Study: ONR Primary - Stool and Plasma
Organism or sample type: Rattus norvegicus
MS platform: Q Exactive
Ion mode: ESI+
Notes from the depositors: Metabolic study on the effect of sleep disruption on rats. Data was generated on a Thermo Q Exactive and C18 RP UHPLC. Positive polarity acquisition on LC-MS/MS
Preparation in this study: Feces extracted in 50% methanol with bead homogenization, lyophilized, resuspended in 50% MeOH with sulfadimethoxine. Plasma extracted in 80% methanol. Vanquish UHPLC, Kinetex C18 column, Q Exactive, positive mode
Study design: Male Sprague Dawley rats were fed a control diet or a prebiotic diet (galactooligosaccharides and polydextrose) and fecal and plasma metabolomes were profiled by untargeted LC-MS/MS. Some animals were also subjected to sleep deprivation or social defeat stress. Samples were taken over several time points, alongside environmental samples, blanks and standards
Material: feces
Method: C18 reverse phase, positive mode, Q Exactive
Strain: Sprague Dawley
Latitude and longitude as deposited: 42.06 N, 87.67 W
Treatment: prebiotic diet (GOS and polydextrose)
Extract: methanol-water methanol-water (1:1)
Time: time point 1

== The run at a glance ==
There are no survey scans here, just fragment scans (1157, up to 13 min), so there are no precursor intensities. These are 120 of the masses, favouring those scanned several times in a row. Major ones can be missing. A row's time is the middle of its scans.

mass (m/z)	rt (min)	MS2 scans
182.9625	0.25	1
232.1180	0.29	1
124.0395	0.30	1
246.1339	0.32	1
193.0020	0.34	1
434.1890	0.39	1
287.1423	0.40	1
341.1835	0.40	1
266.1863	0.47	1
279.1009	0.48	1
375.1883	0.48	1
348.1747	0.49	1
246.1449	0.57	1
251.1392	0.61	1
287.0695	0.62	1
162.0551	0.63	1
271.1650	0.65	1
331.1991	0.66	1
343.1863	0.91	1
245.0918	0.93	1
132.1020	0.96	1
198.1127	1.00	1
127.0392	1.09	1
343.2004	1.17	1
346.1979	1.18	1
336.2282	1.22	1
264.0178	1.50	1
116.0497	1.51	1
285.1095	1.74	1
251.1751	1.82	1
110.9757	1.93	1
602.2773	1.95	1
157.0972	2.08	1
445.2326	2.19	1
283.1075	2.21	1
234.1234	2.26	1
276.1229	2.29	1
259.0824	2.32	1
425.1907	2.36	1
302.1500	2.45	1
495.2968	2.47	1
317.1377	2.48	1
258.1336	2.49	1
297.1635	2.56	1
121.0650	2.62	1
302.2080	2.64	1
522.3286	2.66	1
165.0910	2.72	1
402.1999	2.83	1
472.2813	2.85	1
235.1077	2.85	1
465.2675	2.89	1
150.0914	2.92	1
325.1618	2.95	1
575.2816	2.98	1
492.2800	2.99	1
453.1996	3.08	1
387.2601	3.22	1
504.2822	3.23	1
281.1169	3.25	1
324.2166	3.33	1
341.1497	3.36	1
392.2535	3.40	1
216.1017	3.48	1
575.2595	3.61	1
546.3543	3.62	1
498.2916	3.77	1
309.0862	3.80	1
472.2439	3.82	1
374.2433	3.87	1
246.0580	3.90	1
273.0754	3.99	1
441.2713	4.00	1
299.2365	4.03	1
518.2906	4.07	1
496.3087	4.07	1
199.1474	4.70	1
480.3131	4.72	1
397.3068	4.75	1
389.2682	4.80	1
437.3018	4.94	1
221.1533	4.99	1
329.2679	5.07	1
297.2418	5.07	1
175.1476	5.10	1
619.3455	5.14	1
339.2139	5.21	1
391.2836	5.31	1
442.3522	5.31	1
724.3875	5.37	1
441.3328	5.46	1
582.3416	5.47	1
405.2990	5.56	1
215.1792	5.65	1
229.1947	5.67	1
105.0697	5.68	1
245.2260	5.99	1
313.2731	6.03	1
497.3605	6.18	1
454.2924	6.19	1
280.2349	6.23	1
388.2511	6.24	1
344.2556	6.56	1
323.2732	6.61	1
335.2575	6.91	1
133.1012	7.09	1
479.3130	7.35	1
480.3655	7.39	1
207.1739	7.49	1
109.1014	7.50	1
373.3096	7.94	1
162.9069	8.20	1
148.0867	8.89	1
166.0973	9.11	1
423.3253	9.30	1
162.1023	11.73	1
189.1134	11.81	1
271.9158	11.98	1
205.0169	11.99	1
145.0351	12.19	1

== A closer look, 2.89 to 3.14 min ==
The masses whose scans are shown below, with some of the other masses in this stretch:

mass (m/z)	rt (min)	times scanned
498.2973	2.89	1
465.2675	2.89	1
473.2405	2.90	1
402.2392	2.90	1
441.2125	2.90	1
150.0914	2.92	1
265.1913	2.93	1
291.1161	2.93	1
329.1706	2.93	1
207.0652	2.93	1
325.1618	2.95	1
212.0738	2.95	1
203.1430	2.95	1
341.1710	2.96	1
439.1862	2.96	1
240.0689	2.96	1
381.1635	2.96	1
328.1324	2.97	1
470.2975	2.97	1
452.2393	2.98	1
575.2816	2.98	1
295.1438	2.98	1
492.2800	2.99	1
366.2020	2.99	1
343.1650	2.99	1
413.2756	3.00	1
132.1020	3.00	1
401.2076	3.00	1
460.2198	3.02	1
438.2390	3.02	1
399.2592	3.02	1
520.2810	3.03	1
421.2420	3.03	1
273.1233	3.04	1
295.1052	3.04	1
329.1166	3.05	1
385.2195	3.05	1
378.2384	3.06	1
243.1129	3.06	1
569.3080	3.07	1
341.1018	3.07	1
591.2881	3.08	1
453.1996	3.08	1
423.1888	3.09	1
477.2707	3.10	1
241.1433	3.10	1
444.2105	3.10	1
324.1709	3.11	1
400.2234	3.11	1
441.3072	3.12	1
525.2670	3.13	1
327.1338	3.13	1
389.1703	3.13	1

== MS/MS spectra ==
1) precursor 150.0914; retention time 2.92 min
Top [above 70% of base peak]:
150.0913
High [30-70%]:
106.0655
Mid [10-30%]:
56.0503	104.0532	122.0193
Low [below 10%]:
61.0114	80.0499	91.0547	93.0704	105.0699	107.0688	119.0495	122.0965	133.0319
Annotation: Composition C9H12NO+; not identified further. Estimated probability 1.00.
Peaks: m/z 150.0913 C9H12NO+ precursor; m/z 122.0965 C8H12N+ loss of CO; m/z 119.0495 C8H7O+ loss of CH5N; m/z 106.0655 C7H8N+ loss of C2H4O; m/z 105.0699 C8H9+ loss of CH3NO; m/z 93.0704 C7H9+ loss of C2H3NO; m/z 91.0547 C7H7+ loss of C2H5NO; m/z 80.0499 C5H6N+ loss of C4H6O; m/z 56.0503 C3H6N+ loss of C6H6O

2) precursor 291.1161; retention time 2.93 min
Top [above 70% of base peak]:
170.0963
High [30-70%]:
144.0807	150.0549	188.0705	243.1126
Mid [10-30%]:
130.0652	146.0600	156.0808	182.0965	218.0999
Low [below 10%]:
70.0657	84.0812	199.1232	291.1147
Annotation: C15H19N2O2S+; most likely C15H18N2O2S as [M+H]+. No structure assigned. Estimated probability 0.92.
Possible structures for C15H18N2O2S [M+H]+ (probability): 19% CSCCC1NC(C(=O)O)Cc2c1[nH]c1ccccc21 (in silico); 81% not listed
Peaks: m/z 291.1147 C15H19N2O2S+ precursor; m/z 243.1126 C14H15N2O2+ loss of CH4S; m/z 218.0999 C13H16NS+ loss of C2H3NO2; m/z 199.1232 C13H15N2+ loss of C2H4O2S; m/z 188.0705 C11H10NO2+; m/z 182.0965 C13H12N+; m/z 170.0963 C12H12N+; m/z 156.0808 C11H10N+; m/z 150.0549 C8H8NO2+; m/z 146.0600 C9H8NO+; m/z 144.0807 C10H10N+; m/z 130.0652 C9H8N+; m/z 84.0812 C5H10N+; m/z 70.0657 C4H8N+

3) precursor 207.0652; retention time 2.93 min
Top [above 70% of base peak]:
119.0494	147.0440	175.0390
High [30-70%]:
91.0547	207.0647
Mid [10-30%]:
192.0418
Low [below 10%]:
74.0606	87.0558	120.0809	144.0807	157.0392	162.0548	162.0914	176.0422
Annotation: Level 2: Sinapic acid | C11H12O5 | [M+H-H2O]+ | COc1cc(C=CC(=O)O)cc(OC)c1O A positional isomer or stereoisomer could give the same spectrum. Belongs to Phenylpropanoids and polyketides / Cinnamic acids and derivatives.
Peaks: m/z 207.0647 C11H11O4+ precursor; m/z 192.0418 C10H8O4+•; m/z 175.0390 C10H7O3+ loss of CH4O; m/z 147.0440 C9H7O2+ coumaroyl acylium; m/z 119.0494 C8H7O+ loss of C3H4O3; m/z 91.0547 C7H7+ benzyl/tropylium

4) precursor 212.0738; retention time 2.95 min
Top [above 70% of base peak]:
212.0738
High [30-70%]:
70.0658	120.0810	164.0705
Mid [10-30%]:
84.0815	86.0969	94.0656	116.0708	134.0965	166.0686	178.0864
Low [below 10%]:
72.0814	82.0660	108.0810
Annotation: Tentative composition C10H14NO2S+. Estimated probability 0.61.
Peaks: m/z 212.0738 C10H14NO2S+ precursor; m/z 178.0864 C10H12NO2+ loss of H2S; m/z 166.0686 C9H12NS+ loss of CH2O2; m/z 164.0705 C9H10NO2+ loss of CH4S; m/z 134.0965 C9H12N+ loss of CH2O2S; m/z 120.0810 C8H10N+ loss of C2H4O2S; m/z 116.0708 C5H10NO2+ loss of C5H4S; m/z 108.0810 C7H10N+; m/z 94.0656 C6H8N+; m/z 84.0815 C5H10N+; m/z 82.0660 C5H8N+; m/z 72.0814 C4H10N+; m/z 70.0658 C4H8N+

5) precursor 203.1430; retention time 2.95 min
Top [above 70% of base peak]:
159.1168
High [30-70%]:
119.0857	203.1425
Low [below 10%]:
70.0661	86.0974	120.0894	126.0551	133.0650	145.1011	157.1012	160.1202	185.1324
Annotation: Composition C14H19O+; not identified further. Estimated probability 0.99.
Peaks: m/z 203.1425 C14H19O+ precursor; m/z 185.1324 C14H17+ loss of H2O; m/z 159.1168 C12H15+ loss of C2H4O; m/z 119.0857 C9H11+ loss of C5H8O

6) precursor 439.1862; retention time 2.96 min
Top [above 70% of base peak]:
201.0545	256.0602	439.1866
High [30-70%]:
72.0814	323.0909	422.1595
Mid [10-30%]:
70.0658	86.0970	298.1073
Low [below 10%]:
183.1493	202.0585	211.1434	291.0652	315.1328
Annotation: Tentative composition C24H27N2O6+. Estimated probability 0.88.
Peaks: m/z 439.1866 C24H27N2O6+ precursor; m/z 422.1595 C24H24NO6+ loss of NH3; m/z 323.0909 C19H15O5+; m/z 298.1073 C17H16NO4+; m/z 291.0652 C18H11O4+; m/z 256.0602 C14H10NO4+; m/z 201.0545 C12H9O3+; m/z 183.1493 C10H19N2O+; m/z 86.0970 C5H12N+; m/z 72.0814 C4H10N+; m/z 70.0658 C4H8N+

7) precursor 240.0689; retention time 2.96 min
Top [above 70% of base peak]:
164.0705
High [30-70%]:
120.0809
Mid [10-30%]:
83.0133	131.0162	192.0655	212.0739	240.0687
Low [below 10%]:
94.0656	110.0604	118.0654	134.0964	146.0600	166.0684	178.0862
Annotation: Tentative composition C11H14NO3S+. Estimated probability 0.58.
Possible structures for C11H13NO3S [M+H]+ (probability): 10% CSCCC1C(=O)OCc2ccc(C=O)n21; 90% not listed
Peaks: m/z 240.0687 C11H14NO3S+ precursor; m/z 212.0739 C10H14NO2S+ loss of CO; m/z 192.0655 C10H10NO3+ loss of CH4S; m/z 178.0862 C10H12NO2+ loss of CH2OS; m/z 166.0684 C9H12NS+ loss of C2H2O3; m/z 164.0705 C9H10NO2+ loss of C2H4OS; m/z 146.0600 C9H8NO+ loss of C2H6O2S; m/z 134.0964 C9H12N+; m/z 131.0162 C5H7O2S+; m/z 120.0809 C8H10N+; m/z 118.0654 C8H8N+; m/z 110.0604 C6H8NO+; m/z 94.0656 C6H8N+; m/z 83.0133 C4H3O2+

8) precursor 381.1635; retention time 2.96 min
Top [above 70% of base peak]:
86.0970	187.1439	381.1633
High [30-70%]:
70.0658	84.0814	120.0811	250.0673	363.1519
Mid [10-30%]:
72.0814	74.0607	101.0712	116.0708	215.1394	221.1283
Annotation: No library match. No confident formula. Fragments with one fitting formula: 120.0811 C8H10N+, 116.0708 C5H10NO2+, 101.0712 C4H9N2O+, 86.0970 C5H12N+, 84.0814 C5H10N+, 74.0607 C3H8NO+, 72.0814 C4H10N+, 70.0658 C4H8N+. Commonly read as 120.0811 (phenylalanine immonium), 86.0970 (leucine or isoleucine immonium), 84.0814 (lysine or pipecolate immonium), though other structures fit.

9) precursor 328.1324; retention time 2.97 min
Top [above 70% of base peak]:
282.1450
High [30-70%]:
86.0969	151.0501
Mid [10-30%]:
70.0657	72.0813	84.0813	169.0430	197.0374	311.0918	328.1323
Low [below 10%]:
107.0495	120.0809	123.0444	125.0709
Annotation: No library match. Tentative formulas, best first: C14H22N3O4S+, score 0.38. Fragments with one fitting formula: 123.0444 C7H7O2+, 120.0809 C8H10N+, 107.0495 C7H7O+, 86.0969 C5H12N+, 84.0813 C5H10N+, 72.0813 C4H10N+, 70.0657 C4H8N+. Commonly read as 86.0969 (leucine or isoleucine immonium), 84.0813 (lysine or pipecolate immonium), 70.0657 (proline immonium), though other structures fit.

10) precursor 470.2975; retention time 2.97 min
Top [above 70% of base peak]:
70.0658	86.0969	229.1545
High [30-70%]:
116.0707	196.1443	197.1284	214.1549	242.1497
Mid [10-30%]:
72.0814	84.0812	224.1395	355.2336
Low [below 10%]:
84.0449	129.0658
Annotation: C22H40N5O6+; most likely C22H39N5O6 as [M+H]+. No structure assigned. Estimated probability 0.99.
Possible structures for C22H39N5O6 [M+H]+ (probability): 8% Gln-Leu-Leu-Pro, CC(C)CC(NC(=O)C(N)CCC(N)=O)C(=O)NC(CC(C)C)C(=O)N1CCCC1C(=O)O; 5% CCC(C)C(NC(=O)C(N)CCC(N)=O)C(=O)NC(CC(C)C)C(=O)N1CCCC1C(=O)O (in silico); 87% not listed
Peaks: m/z 355.2336 C17H31N4O4+; m/z 242.1497 C11H20N3O3+; m/z 229.1545 C11H21N2O3+; m/z 224.1395 C11H18N3O2+; m/z 214.1549 C10H20N3O2+; m/z 197.1284 C10H17N2O2+; m/z 196.1443 C10H18N3O+; m/z 129.0658 C5H9N2O2+; m/z 116.0707 C5H10NO2+; m/z 86.0969 C5H12N+; m/z 84.0812 C5H10N+; m/z 84.0449 C4H6NO+; m/z 72.0814 C4H10N+; m/z 70.0658 C4H8N+

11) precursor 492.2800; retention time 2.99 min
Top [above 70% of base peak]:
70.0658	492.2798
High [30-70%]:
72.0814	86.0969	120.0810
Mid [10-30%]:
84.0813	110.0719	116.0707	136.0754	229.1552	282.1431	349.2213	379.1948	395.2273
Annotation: Appears at about the same time as scan 10, and together they fit one molecule, C22H39N5O6, as [M+H]+ there and [M+Na]+ here. That would make the ion C22H39N5NaO6+.
Peaks: m/z 492.2798 C22H39N5NaO6+ precursor; m/z 395.2273 C17H32N4NaO5+ loss of C5H7NO; m/z 379.1948 C16H28N4NaO5+; m/z 349.2213 C16H30N4NaO3+; m/z 282.1431 C11H21N3NaO4+; m/z 229.1552 C11H21N2O3+; m/z 136.0754 C8H10NO+; m/z 120.0810 C8H10N+; m/z 116.0707 C5H10NO2+; m/z 110.0719 C5H8N3+; m/z 86.0969 C5H12N+; m/z 84.0813 C5H10N+; m/z 72.0814 C4H10N+; m/z 70.0658 C4H8N+

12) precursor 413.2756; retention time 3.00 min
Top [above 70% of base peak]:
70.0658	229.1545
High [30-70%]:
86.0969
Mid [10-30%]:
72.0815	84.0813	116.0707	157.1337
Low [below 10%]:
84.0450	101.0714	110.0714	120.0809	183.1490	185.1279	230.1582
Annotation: C20H37N4O5+; most likely C20H36N4O5 as [M+H]+. No structure assigned. Estimated probability 0.99. Class: Polypeptides.
Peaks: m/z 229.1545 C11H21N2O3+; m/z 185.1279 C9H17N2O2+; m/z 183.1490 C10H19N2O+; m/z 157.1337 C8H17N2O+; m/z 120.0809 C8H10N+; m/z 116.0707 C5H10NO2+; m/z 110.0714 C5H8N3+; m/z 86.0969 C5H12N+; m/z 84.0813 C5H10N+; m/z 84.0450 C4H6NO+; m/z 72.0815 C4H10N+; m/z 70.0658 C4H8N+

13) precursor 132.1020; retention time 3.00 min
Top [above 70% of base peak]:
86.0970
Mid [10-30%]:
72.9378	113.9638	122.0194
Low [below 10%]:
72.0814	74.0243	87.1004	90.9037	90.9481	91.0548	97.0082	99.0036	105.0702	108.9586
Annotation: C6H14NO2+; most likely C6H13NO2 as [M+H]+. No structure assigned. Estimated probability 0.98. Class: Carboxylic acids and derivatives.
Possible structures for C6H13NO2 [M+H]+ (probability): 29% Leucine, CC(C)CC(N)C(=O)O; 12% Isoleucine, CCC(C)C(N)C(=O)O; 5% Norleucine, CCCCC(N)C(=O)O; 54% not listed
Peaks: m/z 86.0970 C5H12N+ loss of CH2O2; m/z 72.0814 C4H10N+ loss of C2H4O2

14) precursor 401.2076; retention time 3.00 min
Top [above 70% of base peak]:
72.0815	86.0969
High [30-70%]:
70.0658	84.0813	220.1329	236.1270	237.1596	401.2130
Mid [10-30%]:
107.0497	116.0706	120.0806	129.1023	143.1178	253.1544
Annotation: C22H29N2O5+; most likely C22H28N2O5 as [M+H]+. No structure assigned. Estimated probability 0.87.
Possible structures for C22H28N2O5 [M+H]+ (probability): 22% O=C(CCc1ccc(O)cc1)NCCCCNC(=O)CCc1ccc(O)c(O)c1 (in silico); 78% not listed
Peaks: m/z 253.1544 C13H21N2O3+; m/z 237.1596 C13H21N2O2+; m/z 220.1329 C13H18NO2+; m/z 143.1178 C7H15N2O+; m/z 129.1023 C6H13N2O+; m/z 120.0806 C8H10N+; m/z 116.0706 C5H10NO2+; m/z 107.0497 C7H7O+; m/z 86.0969 C5H12N+; m/z 84.0813 C5H10N+; m/z 72.0815 C4H10N+; m/z 70.0658 C4H8N+

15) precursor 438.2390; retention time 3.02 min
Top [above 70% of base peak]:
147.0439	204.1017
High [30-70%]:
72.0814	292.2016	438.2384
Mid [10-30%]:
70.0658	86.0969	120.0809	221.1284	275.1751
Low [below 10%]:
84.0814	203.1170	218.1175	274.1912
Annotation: [M+H]+ of C25H31N3O4. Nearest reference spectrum Dicoumaroyl Spermidine, O=C(C=Cc1ccc(O)cc1)NCCCCNCCCNC(=O)C=Cc1ccc(O)cc1; the fit is partial, so an isomer is as likely. Compound class: Benzene and substituted derivatives.
Peaks: m/z 438.2384 C25H32N3O4+ precursor; m/z 292.2016 C16H26N3O2+; m/z 275.1751 C16H23N2O2+; m/z 274.1912 C16H24N3O+; m/z 221.1284 C12H17N2O2+; m/z 204.1017 C12H14NO2+; m/z 147.0439 C9H7O2+; m/z 72.0814 C4H10N+

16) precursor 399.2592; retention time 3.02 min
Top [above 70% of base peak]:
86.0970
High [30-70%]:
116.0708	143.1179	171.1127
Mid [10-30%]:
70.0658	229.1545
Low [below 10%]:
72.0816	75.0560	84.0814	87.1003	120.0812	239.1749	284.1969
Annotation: [M+H]+ of C19H34N4O5; a weak lead is Ile-Gly-Leu-Pro, CCC(C)C(N)C(=O)NCC(=O)NC(CC(C)C)C(=O)N1CCCC1C(=O)O or something close to it. Estimated probability 0.52.
Peaks: m/z 284.1969 C14H26N3O3+; m/z 239.1749 C13H23N2O2+; m/z 229.1545 C11H21N2O3+; m/z 171.1127 C8H15N2O2+; m/z 143.1179 C7H15N2O+; m/z 116.0708 C5H10NO2+; m/z 86.0970 C5H12N+; m/z 70.0658 C4H8N+

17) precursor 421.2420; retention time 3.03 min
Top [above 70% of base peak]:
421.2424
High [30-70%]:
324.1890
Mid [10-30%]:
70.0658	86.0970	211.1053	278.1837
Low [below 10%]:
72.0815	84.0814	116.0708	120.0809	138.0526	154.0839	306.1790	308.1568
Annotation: Comes out with scan 16, and the two masses fit one molecule, C19H34N4O5, as [M+H]+ there and [M+Na]+ here. That would make the ion C19H34N4NaO5+.
Possible structures for C19H34N4O5 [M+Na]+ (probability): 7% Ile-Gly-Leu-Pro, CCC(C)C(N)C(=O)NCC(=O)NC(CC(C)C)C(=O)N1CCCC1C(=O)O; 6% CCC(C)C(N)C(=O)NCC(=O)NC(C(=O)N1CCCC1C(=O)O)C(C)CC (in silico); 3% CCC(C)C(NC(=O)CNC(=O)C(N)CC(C)C)C(=O)N1CCCC1C(=O)O (in silico); 84% not listed
Peaks: m/z 421.2424 C19H34N4NaO5+ precursor; m/z 324.1890 C14H27N3NaO4+ loss of C5H7NO; m/z 306.1790 C14H25N3NaO3+; m/z 278.1837 C13H25N3NaO2+; m/z 211.1053 C8H16N2NaO3+; m/z 154.0839 C6H13NNaO2+; m/z 138.0526 C5H9NNaO2+; m/z 120.0809 C8H10N+; m/z 116.0708 C5H10NO2+; m/z 86.0970 C5H12N+; m/z 84.0814 C5H10N+; m/z 72.0815 C4H10N+; m/z 70.0658 C4H8N+

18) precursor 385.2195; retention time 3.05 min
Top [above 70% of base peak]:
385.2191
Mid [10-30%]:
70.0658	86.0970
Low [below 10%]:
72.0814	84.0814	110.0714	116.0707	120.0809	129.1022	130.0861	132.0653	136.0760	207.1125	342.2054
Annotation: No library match. Tentative formulas, best first: C16H29N6O5+, score 0.12. Fragments with one fitting formula: 136.0760 C8H10NO+, 132.0653 C5H10NO3+, 120.0809 C8H10N+, 116.0707 C5H10NO2+, 110.0714 C5H8N3+, 86.0970 C5H12N+, 84.0814 C5H10N+, 72.0814 C4H10N+, 70.0658 C4H8N+. Commonly read as 120.0809 (phenylalanine immonium), 110.0714 (histidine immonium), 86.0970 (leucine or isoleucine immonium), though other structures fit.

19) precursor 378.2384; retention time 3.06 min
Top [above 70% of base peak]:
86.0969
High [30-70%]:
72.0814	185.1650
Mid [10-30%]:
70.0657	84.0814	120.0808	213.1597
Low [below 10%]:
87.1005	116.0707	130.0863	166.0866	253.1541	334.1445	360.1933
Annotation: C20H32N3O4+; most likely C20H31N3O4 as [M+H]+. No structure assigned. Estimated probability 0.97. Class: Polypeptides.
Possible structures for C20H31N3O4 [M+H]+ (probability): 44% Ile-Val-Phe, CCC(C)C(N)C(=O)NC(C(=O)NC(Cc1ccccc1)C(=O)O)C(C)C; 4% Leu-Val-Phe, CC(C)CC(N)C(=O)NC(C(=O)NC(Cc1ccccc1)C(=O)O)C(C)C; 3% Val-Ile-Phe, CCC(C)C(NC(=O)C(N)C(C)C)C(=O)NC(Cc1ccccc1)C(=O)O; 49% not listed
Peaks: m/z 213.1597 C11H21N2O2+; m/z 185.1650 C10H21N2O+; m/z 166.0866 C9H12NO2+; m/z 120.0808 C8H10N+; m/z 116.0707 C5H10NO2+; m/z 86.0969 C5H12N+; m/z 84.0814 C5H10N+; m/z 72.0814 C4H10N+; m/z 70.0657 C4H8N+

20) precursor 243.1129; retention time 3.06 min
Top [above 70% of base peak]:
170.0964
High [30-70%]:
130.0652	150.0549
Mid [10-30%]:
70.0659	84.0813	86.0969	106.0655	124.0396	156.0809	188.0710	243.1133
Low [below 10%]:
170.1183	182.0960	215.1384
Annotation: Tentative composition C14H15N2O2+. Estimated probability 0.53.
Possible structures for C14H14N2O2 [M+H]+ (probability): 13% C=CC1NC(C(=O)O)Cc2c1[nH]c1ccccc21 (in silico); 87% not listed
Peaks: m/z 243.1133 C14H15N2O2+ precursor; m/z 188.0710 C11H10NO2+ loss of C3H5N; m/z 182.0960 C13H12N+ loss of CH3NO2; m/z 170.0964 C12H12N+ loss of C2H3NO2; m/z 156.0809 C11H10N+ loss of C3H5NO2; m/z 150.0549 C8H8NO2+ loss of C6H7N; m/z 130.0652 C9H8N+; m/z 124.0396 C6H6NO2+; m/z 106.0655 C7H8N+; m/z 84.0813 C5H10N+; m/z 70.0659 C4H8N+

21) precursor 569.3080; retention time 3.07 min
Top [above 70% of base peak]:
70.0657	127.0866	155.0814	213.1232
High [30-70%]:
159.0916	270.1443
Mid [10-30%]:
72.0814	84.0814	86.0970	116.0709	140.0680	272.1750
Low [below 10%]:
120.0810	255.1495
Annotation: Tentative composition C29H41N6O6+. Estimated probability 0.59.
Possible structures for C29H40N6O6 [M+H]+ (probability): 9% CCC(C)C(NC(=O)C(N)Cc1c[nH]c2ccccc12)C(=O)NCC(=O)N1CCCC1C(=O)N1CCCC1C(=O)O (in silico); 4% CCC(C)C(N)C(=O)NC(Cc1c[nH]c2ccccc12)C(=O)NCC(=O)N1CCCC1C(=O)N1CCCC1C(=O)O (in silico); 87% not listed
Peaks: m/z 270.1443 C12H20N3O4+; m/z 255.1495 C16H19N2O+; m/z 213.1232 C10H17N2O3+; m/z 159.0916 C10H11N2+; m/z 155.0814 C7H11N2O2+; m/z 127.0866 C6H11N2O+; m/z 120.0810 C8H10N+; m/z 116.0709 C5H10NO2+; m/z 86.0970 C5H12N+; m/z 84.0814 C5H10N+; m/z 72.0814 C4H10N+; m/z 70.0657 C4H8N+

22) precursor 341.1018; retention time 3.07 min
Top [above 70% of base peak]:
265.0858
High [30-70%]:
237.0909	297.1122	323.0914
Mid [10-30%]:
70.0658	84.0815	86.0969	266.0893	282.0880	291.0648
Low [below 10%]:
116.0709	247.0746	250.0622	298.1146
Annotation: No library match. No confident formula. Losses from the precursor: H2O to 323.0914, CO2 to 297.1122. Fragments with one fitting formula: 116.0709 C5H10NO2+, 86.0969 C5H12N+, 84.0815 C5H10N+, 70.0658 C4H8N+. Commonly read as 86.0969 (leucine or isoleucine immonium), 84.0815 (lysine or pipecolate immonium), 70.0658 (proline immonium), though other structures fit.

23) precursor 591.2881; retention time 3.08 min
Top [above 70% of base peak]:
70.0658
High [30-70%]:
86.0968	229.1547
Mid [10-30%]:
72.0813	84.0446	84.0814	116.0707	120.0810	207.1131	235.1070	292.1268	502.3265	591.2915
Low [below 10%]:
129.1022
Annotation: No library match. Tentative formulas, best first: C28H44N2NaO10+, score 0.14. Fragments with one fitting formula: 120.0810 C8H10N+, 116.0707 C5H10NO2+, 86.0968 C5H12N+, 84.0814 C5H10N+, 84.0446 C4H6NO+, 72.0813 C4H10N+, 70.0658 C4H8N+. Commonly read as 120.0810 (phenylalanine immonium), 86.0968 (leucine or isoleucine immonium), 84.0814 (lysine or pipecolate immonium), though other structures fit.

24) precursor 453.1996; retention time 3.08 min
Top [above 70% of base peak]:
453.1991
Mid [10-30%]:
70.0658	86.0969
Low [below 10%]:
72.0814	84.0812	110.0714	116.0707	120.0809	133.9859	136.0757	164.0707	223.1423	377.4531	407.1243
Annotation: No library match. No confident formula. Fragments with one fitting formula: 120.0809 C8H10N+, 116.0707 C5H10NO2+, 110.0714 C5H8N3+, 86.0969 C5H12N+, 84.0812 C5H10N+, 72.0814 C4H10N+, 70.0658 C4H8N+. Commonly read as 120.0809 (phenylalanine immonium), 110.0714 (histidine immonium), 86.0969 (leucine or isoleucine immonium), though other structures fit.

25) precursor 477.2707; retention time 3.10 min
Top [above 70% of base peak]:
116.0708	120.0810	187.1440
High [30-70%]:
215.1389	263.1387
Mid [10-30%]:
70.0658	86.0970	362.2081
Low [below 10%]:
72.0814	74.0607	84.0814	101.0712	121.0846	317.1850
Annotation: C24H37N4O6+; most likely C24H36N4O6 as [M+H]+. No structure assigned. Estimated probability 1.00. Class: Polypeptides.
Possible structures for C24H36N4O6 [M+H]+ (probability): 19% CCC(C)C(NC(=O)C(N)C(C)O)C(=O)NC(Cc1ccccc1)C(=O)N1CCCC1C(=O)O (in silico); 3% CC(C)CC(NC(=O)C(N)C(C)O)C(=O)NC(Cc1ccccc1)C(=O)N1CCCC1C(=O)O (in silico); 78% not listed
Peaks: m/z 362.2081 C19H28N3O4+; m/z 317.1850 C18H25N2O3+; m/z 263.1387 C14H19N2O3+; m/z 215.1389 C10H19N2O3+; m/z 187.1440 C9H19N2O2+; m/z 120.0810 C8H10N+; m/z 116.0708 C5H10NO2+; m/z 101.0712 C4H9N2O+; m/z 86.0970 C5H12N+; m/z 84.0814 C5H10N+; m/z 74.0607 C3H8NO+; m/z 72.0814 C4H10N+; m/z 70.0658 C4H8N+

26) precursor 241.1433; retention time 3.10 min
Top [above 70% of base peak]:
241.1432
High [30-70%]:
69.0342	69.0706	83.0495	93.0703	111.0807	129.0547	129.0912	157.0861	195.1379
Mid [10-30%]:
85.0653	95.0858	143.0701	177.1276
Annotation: Level 4: C13H20O4 | [M+H]+.
Peaks: m/z 241.1432 C13H21O4+ precursor; m/z 195.1379 C12H19O2+ loss of CH2O2; m/z 177.1276 C12H17O+ loss of CH2O2 + H2O; m/z 157.0861 C8H13O3+ loss of C5H8O; m/z 143.0701 C7H11O3+ loss of C6H10O; m/z 129.0912 C7H13O2+; m/z 129.0547 C6H9O3+; m/z 111.0807 C7H11O+; m/z 95.0858 C7H11+; m/z 93.0703 C7H9+; m/z 85.0653 C5H9O+; m/z 83.0495 C5H7O+; m/z 69.0706 C5H9+; m/z 69.0342 C4H5O+

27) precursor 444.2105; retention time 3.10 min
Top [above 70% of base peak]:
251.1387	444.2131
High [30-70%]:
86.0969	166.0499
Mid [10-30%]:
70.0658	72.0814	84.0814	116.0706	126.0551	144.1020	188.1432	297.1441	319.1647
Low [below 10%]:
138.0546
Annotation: C23H30N3O6+; most likely C23H29N3O6 as [M+H]+. No structure assigned. Estimated probability 0.90. Class: Carboxylic acids and derivatives.
Peaks: m/z 444.2131 C23H30N3O6+ precursor; m/z 319.1647 C17H23N2O4+; m/z 297.1441 C14H21N2O5+; m/z 251.1387 C13H19N2O3+; m/z 188.1432 C13H18N+; m/z 166.0499 C8H8NO3+; m/z 144.1020 C7H14NO2+; m/z 138.0546 C7H8NO2+; m/z 126.0551 C6H8NO2+; m/z 116.0706 C5H10NO2+; m/z 86.0969 C5H12N+; m/z 84.0814 C5H10N+; m/z 72.0814 C4H10N+; m/z 70.0658 C4H8N+

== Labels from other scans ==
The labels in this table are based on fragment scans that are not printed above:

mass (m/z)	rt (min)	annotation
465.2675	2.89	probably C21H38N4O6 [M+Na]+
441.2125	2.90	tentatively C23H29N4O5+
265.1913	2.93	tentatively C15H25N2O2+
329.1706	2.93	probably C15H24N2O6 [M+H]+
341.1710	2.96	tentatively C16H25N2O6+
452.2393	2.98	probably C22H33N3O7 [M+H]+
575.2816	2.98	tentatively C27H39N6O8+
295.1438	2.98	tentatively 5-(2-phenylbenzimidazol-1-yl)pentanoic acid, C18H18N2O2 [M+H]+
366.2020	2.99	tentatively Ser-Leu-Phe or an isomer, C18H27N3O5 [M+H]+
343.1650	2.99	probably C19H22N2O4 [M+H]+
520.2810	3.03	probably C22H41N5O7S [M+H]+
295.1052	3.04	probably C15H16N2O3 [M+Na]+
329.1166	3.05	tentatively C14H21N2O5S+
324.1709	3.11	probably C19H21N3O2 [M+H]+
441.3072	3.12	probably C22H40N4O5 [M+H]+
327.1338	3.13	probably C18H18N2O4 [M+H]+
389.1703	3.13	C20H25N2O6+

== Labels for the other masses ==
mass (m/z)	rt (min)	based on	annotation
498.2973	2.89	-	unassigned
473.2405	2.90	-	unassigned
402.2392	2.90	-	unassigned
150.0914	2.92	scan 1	C9H12NO+
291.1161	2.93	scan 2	probably C15H18N2O2S [M+H]+
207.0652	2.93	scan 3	putatively Sinapic acid, C11H12O5 [M+H-H2O]+
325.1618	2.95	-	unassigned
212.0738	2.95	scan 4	tentatively C10H14NO2S+
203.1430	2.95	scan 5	C14H19O+
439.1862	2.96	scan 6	tentatively C24H27N2O6+
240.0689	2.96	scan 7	tentatively C11H14NO3S+
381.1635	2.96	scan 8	unassigned
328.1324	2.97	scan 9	unassigned
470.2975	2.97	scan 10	probably C22H39N5O6 [M+H]+
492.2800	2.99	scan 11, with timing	probably [M+Na]+ of the molecule that gives 470.2975 (C22H39N5O6)
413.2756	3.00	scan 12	probably C20H36N4O5 [M+H]+
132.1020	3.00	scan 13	probably C6H13NO2 [M+H]+
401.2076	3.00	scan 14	probably C22H28N2O5 [M+H]+
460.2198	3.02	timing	probably [M+Na]+ of the molecule that gives 438.2390 (tentatively Dicoumaroyl Spermidine or an isomer)
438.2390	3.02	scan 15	tentatively Dicoumaroyl Spermidine or an isomer, C25H31N3O4 [M+H]+
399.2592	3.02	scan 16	tentatively Ile-Gly-Leu-Pro or an isomer, C19H34N4O5 [M+H]+
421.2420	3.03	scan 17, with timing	probably [M+Na]+ of the molecule that gives 399.2592 (tentatively Ile-Gly-Leu-Pro or an isomer)
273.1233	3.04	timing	probably [M+H]+ of the molecule that gives 295.1052 (C15H16N2O3)
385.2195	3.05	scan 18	unassigned
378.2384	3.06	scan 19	probably C20H31N3O4 [M+H]+
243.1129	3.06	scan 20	tentatively C14H15N2O2+
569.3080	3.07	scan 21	tentatively C29H41N6O6+
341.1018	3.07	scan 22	unassigned
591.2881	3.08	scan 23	unassigned
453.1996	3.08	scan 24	unassigned
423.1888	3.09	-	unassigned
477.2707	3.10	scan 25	probably C24H36N4O6 [M+H]+
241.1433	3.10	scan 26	probably C13H20O4 [M+H]+
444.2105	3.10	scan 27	probably C23H29N3O6 [M+H]+
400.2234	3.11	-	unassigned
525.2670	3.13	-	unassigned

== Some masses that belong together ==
- At 2.97 min, 2 masses probably come from one molecule, C22H39N5O6: 470.2975 [M+H]+ and 492.2800 [M+Na]+.
- At 3.02 min, 2 masses probably come from one molecule, tentatively Dicoumaroyl Spermidine or an isomer (C25H31N3O4): 438.2390 [M+H]+ and 460.2198 [M+Na]+.
- At 3.02 min, 2 masses probably come from one molecule, tentatively Ile-Gly-Leu-Pro or an isomer (C19H34N4O5): 399.2592 [M+H]+ and 421.2420 [M+Na]+.
- At 3.04 min, 2 masses probably come from one molecule, C15H16N2O3: 295.1052 [M+Na]+ and 273.1233 [M+H]+.